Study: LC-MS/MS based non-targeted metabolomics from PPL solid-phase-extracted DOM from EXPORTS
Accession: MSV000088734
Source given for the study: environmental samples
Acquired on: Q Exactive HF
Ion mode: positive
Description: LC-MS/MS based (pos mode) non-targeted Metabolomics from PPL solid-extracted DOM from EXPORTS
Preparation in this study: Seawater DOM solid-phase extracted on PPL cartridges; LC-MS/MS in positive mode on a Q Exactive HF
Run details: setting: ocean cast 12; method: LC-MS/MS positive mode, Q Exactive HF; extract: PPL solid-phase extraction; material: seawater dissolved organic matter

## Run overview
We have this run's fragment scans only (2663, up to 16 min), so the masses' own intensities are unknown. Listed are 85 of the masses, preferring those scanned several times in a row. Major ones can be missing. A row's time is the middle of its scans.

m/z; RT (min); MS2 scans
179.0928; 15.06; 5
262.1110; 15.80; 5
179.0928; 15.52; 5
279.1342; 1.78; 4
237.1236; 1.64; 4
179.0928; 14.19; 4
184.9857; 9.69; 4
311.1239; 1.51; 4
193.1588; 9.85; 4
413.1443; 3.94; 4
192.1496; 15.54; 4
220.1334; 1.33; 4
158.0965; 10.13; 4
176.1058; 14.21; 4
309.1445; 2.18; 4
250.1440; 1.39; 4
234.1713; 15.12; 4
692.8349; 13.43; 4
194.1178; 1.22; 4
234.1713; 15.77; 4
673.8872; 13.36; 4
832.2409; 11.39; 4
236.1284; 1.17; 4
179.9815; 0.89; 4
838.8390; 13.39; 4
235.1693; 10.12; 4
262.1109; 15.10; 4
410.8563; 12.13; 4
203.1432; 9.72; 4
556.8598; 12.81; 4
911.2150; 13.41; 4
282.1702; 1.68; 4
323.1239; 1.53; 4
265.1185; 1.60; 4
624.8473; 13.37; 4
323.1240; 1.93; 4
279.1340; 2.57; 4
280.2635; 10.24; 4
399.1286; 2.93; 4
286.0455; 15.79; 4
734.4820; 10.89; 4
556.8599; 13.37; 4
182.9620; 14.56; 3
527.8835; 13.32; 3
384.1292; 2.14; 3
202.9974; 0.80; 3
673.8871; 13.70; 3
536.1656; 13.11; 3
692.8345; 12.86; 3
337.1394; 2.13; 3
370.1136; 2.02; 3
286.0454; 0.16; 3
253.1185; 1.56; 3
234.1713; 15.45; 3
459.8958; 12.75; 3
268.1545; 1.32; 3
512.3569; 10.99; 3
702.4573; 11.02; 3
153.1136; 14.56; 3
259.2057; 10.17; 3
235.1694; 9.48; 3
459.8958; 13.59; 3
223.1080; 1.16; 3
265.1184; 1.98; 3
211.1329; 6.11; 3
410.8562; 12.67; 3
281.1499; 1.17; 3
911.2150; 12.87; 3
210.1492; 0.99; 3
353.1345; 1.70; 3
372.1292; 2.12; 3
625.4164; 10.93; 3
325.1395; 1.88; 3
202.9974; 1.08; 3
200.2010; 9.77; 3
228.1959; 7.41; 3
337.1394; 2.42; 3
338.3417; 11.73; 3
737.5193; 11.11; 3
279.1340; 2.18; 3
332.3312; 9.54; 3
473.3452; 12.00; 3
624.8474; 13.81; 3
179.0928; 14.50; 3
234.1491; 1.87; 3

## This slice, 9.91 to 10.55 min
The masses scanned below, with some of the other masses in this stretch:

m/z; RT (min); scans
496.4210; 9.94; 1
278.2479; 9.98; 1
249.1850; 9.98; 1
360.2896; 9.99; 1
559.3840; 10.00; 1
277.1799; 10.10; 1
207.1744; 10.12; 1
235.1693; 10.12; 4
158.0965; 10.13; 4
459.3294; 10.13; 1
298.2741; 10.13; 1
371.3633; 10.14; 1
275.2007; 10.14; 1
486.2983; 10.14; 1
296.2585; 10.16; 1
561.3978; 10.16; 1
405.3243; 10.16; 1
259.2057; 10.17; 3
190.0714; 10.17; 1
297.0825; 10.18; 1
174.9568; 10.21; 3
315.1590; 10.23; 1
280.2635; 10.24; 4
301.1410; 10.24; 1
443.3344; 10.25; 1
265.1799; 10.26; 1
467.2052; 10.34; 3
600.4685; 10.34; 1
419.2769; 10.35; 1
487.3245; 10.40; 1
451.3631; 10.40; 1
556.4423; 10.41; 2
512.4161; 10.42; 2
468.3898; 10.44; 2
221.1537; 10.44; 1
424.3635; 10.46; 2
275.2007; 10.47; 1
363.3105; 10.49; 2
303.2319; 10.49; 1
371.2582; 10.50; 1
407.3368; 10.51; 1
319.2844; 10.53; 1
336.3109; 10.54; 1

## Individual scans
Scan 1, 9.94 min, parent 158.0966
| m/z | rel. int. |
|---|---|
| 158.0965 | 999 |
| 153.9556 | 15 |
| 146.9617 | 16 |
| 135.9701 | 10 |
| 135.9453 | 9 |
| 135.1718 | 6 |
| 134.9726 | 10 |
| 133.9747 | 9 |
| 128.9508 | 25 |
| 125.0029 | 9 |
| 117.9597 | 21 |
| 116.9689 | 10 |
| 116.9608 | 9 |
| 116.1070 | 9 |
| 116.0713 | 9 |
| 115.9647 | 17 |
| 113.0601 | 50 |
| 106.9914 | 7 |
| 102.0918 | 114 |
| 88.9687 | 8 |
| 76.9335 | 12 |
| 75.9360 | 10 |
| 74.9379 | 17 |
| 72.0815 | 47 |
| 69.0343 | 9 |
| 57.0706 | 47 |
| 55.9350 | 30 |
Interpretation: Best ion formula, uncertain: C11H12N+. Possibly formed in the source.

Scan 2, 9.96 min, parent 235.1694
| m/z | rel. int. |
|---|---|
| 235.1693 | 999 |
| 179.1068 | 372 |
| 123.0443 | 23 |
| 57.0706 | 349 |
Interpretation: Likely 3,5-Ditert-butyl-4-hydroxybenzaldehyde, CC(C)(C)c1cc(C=O)cc(C(C)(C)C)c1O (C15H22O2, [M+H]+).
Peak assignments: 57.0706: C4H9+ from *C(C)(C)C; 123.0443: C7H7O2+ loss of C8H16; 179.1068: C11H15O2+ from *c1cc(C=O)cc(C(C)(C)C)c1O; 235.1693: precursor
Candidates for C15H22O2 [M+H]+, with the chance of each: 3,5-Ditert-butyl-4-hydroxybenzaldehyde, CC(C)(C)c1cc(C=O)cc(C(C)(C)C)c1O (0.88); 3,5-Di-tert-butylsalicylaldehyde, CC(C)(C)c1cc(C=O)c(O)c(C(C)(C)C)c1 (0.06); other (0.06)

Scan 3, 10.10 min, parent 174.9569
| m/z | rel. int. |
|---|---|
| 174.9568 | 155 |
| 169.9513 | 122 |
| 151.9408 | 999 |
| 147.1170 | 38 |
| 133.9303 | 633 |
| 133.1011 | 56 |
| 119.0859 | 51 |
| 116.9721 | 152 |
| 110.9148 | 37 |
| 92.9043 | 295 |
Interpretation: Reads as inorganic or metal-containing ion.

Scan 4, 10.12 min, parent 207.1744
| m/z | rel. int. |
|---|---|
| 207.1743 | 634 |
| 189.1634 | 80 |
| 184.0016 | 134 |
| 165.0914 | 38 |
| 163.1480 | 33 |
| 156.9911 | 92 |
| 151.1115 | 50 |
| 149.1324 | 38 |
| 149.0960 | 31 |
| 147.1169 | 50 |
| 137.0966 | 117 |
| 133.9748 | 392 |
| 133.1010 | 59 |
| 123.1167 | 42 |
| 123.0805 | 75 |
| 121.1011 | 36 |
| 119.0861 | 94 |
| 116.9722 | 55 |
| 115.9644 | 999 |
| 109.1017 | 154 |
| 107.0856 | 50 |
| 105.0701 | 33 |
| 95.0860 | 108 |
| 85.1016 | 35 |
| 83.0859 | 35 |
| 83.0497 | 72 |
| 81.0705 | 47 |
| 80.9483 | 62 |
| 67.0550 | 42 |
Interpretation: Ion C14H23O+, likely [M+H]+ of C14H22O; structure open. Much of the strong signal is not assigned to this ion.

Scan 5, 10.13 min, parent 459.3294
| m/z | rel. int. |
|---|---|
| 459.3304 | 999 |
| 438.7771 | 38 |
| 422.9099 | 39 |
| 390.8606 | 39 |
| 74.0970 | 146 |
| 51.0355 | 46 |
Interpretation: Best ion formula, uncertain: C23H48NaO7+. Another ion of the same compound would help confirm this.

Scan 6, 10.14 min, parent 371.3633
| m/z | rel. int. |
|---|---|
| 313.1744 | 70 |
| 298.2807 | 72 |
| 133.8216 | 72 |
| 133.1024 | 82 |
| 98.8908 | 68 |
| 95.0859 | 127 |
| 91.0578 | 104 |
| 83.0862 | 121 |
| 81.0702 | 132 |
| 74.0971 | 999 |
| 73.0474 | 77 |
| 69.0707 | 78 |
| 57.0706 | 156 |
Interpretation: Best ion formula, uncertain: C22H47N2O2+.
Peak assignments: 57.0706: C4H9+; 69.0707: C5H9+; 74.0971: C4H12N+; 81.0702: C6H9+; 83.0862: C6H11+; 95.0859: C7H11+; 133.1024: C10H13+

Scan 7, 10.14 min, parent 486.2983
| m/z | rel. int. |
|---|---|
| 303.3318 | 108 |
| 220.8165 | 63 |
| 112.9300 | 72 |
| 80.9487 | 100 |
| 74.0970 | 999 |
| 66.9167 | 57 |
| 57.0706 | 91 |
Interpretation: Small ions: 74.0970 C4H12N+. Formula candidates: C25H45NO6P+ 0.11. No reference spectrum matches.

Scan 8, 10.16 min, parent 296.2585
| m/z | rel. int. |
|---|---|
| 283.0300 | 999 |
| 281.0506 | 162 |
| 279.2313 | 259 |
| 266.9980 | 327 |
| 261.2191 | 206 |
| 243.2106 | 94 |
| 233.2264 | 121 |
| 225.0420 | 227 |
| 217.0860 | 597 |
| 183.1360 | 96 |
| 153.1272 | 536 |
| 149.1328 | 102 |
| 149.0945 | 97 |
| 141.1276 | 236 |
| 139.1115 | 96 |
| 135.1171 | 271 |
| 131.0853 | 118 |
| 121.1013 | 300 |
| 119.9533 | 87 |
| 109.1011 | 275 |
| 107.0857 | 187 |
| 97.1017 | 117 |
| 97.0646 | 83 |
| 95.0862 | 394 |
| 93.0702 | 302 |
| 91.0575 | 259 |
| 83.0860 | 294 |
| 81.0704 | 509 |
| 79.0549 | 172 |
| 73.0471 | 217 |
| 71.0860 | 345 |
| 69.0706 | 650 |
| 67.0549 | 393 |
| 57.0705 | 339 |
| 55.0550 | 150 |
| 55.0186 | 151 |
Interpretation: Ion C18H34NO2+, likely [M+NH4]+ of C18H30O2; structure open.
Peak assignments: 55.0186: C3H3O+; 55.0550: C4H7+; 57.0705: C4H9+; 67.0549: C5H7+; 69.0706: C5H9+; 71.0860: C5H11+; 79.0549: C6H7+; 81.0704: C6H9+; 83.0860: C6H11+; 93.0702: C7H9+; 95.0862: C7H11+; 97.0646: C6H9O+ loss of C12H25NO; 97.1017: C7H13+ loss of C11H21NO2; 107.0857: C8H11+ loss of C10H23NO2; 109.1011: C8H13+ loss of C10H21NO2; 121.1013: C9H13+ loss of C9H21NO2; 131.0853: C10H11+; 135.1171: C10H15+ loss of C8H19NO2; 139.1115: C9H15O+ loss of C9H19NO; 141.1276: C9H17O+ loss of C9H17NO; 149.1328: C11H17+ loss of C7H17NO2; 153.1272: C10H17O+ loss of C8H17NO; 233.2264: C17H29+ loss of CH5NO2; 243.2106: C18H27+ loss of 2 H2O + NH3

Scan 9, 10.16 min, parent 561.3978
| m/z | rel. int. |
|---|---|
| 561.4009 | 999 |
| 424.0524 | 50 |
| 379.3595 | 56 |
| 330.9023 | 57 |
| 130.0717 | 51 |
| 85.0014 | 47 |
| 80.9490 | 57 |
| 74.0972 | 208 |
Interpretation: Composition C28H58NaO9+; not identified further. Another ion of the same compound would help confirm this.

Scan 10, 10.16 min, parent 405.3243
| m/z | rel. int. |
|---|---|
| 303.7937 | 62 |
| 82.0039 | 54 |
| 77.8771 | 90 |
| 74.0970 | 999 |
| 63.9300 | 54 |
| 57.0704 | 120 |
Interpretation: Small ions: 74.0970 C4H12N+, 57.0704 C4H9+. No formula scored well. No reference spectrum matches.

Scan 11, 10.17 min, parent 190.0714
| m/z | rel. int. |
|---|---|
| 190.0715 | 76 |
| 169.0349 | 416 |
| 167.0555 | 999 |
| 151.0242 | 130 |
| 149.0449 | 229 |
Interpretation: Reads as siloxane background ion.

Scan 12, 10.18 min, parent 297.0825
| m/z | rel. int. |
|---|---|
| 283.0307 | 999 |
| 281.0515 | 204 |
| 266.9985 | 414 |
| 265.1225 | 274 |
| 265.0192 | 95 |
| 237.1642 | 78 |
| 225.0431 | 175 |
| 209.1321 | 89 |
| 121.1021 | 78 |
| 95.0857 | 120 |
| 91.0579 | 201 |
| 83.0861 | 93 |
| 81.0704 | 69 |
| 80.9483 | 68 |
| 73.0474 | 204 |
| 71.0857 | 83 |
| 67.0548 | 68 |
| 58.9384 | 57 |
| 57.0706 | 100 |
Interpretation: Small ions: 95.0857 C7H11+, 83.0861 C6H11+, 81.0704 C6H9+, 71.0857 C5H11+, 67.0548 C5H7+. No formula scored well. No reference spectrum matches.

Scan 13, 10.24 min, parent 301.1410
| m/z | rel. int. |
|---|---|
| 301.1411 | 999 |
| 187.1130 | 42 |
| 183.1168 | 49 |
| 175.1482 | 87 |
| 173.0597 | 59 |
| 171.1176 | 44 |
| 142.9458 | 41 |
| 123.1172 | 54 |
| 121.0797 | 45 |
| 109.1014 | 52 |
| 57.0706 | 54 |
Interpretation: Best ion formula, uncertain: C16H22NaO4+.
Peak assignments: 57.0706: C4H9+; 109.1014: C8H13+ loss of C8H9NaO4; 123.1172: C9H15+ loss of C7H7NaO4; 171.1176: C13H15+ loss of C3H7NaO4; 173.0597: C11H9O2+; 175.1482: C13H19+ loss of C3H3NaO4; 183.1168: C14H15+; 187.1130: C13H15O+ loss of C3H7NaO3; 301.1411: precursor

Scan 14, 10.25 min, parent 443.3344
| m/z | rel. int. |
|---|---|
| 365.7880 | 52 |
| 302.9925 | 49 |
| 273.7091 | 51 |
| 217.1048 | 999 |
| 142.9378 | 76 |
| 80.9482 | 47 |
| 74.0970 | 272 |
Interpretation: Small ions: 74.0970 C4H12N+. No formula scored well. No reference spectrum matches.

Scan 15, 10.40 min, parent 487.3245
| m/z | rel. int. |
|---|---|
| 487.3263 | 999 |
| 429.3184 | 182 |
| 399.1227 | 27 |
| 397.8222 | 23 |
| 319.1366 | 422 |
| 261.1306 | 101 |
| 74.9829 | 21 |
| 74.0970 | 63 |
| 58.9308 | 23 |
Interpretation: Ion C24H48NaO8+, likely [M+Na]+ of C24H48O8; structure open.
Peak assignments: 319.1366: C12H24NaO8+ loss of C12H24; 487.3263: precursor
Candidates for C24H48O8 [M+Na]+, with the chance of each: 3,6,9,12,15,18-Hexaoxatriacontanoic acid, CCCCCCCCCCCCOCCOCCOCCOCCOCCOCC(=O)O (0.43); other (0.57)

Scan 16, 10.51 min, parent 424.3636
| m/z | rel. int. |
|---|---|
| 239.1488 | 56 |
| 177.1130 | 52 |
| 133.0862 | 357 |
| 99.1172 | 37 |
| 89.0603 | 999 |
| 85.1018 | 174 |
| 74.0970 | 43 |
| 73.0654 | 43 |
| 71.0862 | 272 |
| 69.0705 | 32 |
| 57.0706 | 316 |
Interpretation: [M+NH4]+ of C22H46O6; a weak lead is Laureth-5, CCCCCCCCCCCCOCCOCCOCCOCCOCCO or something close to it. Class: Organooxygen compounds.
Peak assignments: 57.0706: C4H9+; 71.0862: C5H11+; 73.0654: C4H9O+; 85.1018: C6H13+; 239.1488: C10H23O6+ loss of C12H27N

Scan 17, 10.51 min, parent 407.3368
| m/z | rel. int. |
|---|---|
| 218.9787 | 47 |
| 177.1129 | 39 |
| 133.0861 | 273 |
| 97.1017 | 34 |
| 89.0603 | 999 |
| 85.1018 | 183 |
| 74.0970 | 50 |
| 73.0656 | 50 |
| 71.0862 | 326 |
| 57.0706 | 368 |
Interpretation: Elutes with scan 16, and the two masses fit one molecule, C22H46O6, as [M+NH4]+ there and [M+H]+ here. [M+H]+, C22H46O6, C(C)CCCCCCCCCCOCCOCCOCCOCCOCCO, Laureth-5 [level 2] The spectrum does not place double bonds or branches.
Peak assignments: 57.0706: C4H9+; 71.0862: C5H11+; 73.0656: C4H9O+; 85.1018: C6H13+; 97.1017: C7H13+

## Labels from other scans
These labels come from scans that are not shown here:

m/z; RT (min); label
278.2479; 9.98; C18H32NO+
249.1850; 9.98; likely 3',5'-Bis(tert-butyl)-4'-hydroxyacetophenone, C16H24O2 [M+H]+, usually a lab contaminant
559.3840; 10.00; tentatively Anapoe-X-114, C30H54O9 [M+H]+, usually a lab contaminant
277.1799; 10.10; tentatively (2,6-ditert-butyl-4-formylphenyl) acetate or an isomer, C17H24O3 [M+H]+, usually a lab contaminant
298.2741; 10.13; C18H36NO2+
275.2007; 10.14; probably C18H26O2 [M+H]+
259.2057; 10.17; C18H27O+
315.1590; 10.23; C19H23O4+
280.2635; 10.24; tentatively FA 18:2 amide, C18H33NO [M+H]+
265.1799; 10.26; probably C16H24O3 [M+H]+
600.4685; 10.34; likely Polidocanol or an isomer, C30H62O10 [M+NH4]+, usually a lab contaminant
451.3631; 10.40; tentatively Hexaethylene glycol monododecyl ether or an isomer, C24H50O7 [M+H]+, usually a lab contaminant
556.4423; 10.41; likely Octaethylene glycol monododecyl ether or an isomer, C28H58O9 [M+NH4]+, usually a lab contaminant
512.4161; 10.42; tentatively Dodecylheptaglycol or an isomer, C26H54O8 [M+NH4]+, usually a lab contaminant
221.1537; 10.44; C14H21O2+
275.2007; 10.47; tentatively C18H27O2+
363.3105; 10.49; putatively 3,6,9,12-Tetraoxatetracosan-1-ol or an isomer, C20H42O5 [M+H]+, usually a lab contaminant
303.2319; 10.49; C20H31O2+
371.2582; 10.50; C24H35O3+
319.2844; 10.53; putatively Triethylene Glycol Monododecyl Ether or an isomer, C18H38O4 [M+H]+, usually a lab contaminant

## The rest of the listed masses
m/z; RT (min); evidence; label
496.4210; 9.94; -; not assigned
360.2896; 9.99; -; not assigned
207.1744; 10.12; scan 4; probably C14H22O [M+H]+ (the spectrum may be mixed)
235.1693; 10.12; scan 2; likely 3,5-Ditert-butyl-4-hydroxybenzaldehyde, C15H22O2 [M+H]+, usually a lab contaminant
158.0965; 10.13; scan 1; tentatively C11H12N+
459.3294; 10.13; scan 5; tentatively C23H48NaO7+
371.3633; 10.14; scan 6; tentatively C22H47N2O2+
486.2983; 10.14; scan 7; not assigned
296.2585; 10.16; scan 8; probably C18H30O2 [M+NH4]+
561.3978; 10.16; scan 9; probably C28H58NaO9+
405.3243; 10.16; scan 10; not assigned
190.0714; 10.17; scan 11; probably a siloxane background ion
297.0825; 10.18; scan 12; not assigned
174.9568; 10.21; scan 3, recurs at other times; probably an inorganic or metal-containing ion (perhaps background, or a peak's tail)
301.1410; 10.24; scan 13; tentatively C16H22NaO4+
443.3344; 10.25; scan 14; not assigned
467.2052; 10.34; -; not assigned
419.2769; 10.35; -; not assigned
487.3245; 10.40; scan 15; probably C24H48O8 [M+Na]+
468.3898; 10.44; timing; probably [M+NH4]+ of the molecule that gives 451.3631 (tentatively Hexaethylene glycol monododecyl ether or an isomer), usually a lab contaminant
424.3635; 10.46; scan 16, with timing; probably [M+NH4]+ of the molecule that gives 407.3368 (putatively Laureth-5 or an isomer), usually a lab contaminant
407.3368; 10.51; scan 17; putatively Laureth-5 or an isomer, C22H46O6 [M+H]+, usually a lab contaminant
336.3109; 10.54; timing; probably [M+NH4]+ of the molecule that gives 319.2844 (putatively Triethylene Glycol Monododecyl Ether or an isomer), usually a lab contaminant

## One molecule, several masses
- At 10.40 min, 2 masses probably come from one molecule, tentatively Hexaethylene glycol monododecyl ether or an isomer (C24H50O7), usually a lab contaminant: 451.3631 [M+H]+ and 468.3898 [M+NH4]+.
- At 10.51 min, 2 masses probably come from one molecule, putatively Laureth-5 or an isomer (C22H46O6), usually a lab contaminant: 407.3368 [M+H]+ and 424.3635 [M+NH4]+.
- At 10.53 min, 2 masses probably come from one molecule, putatively Triethylene Glycol Monododecyl Ether or an isomer (C18H38O4), usually a lab contaminant: 319.2844 [M+H]+ and 336.3109 [M+NH4]+.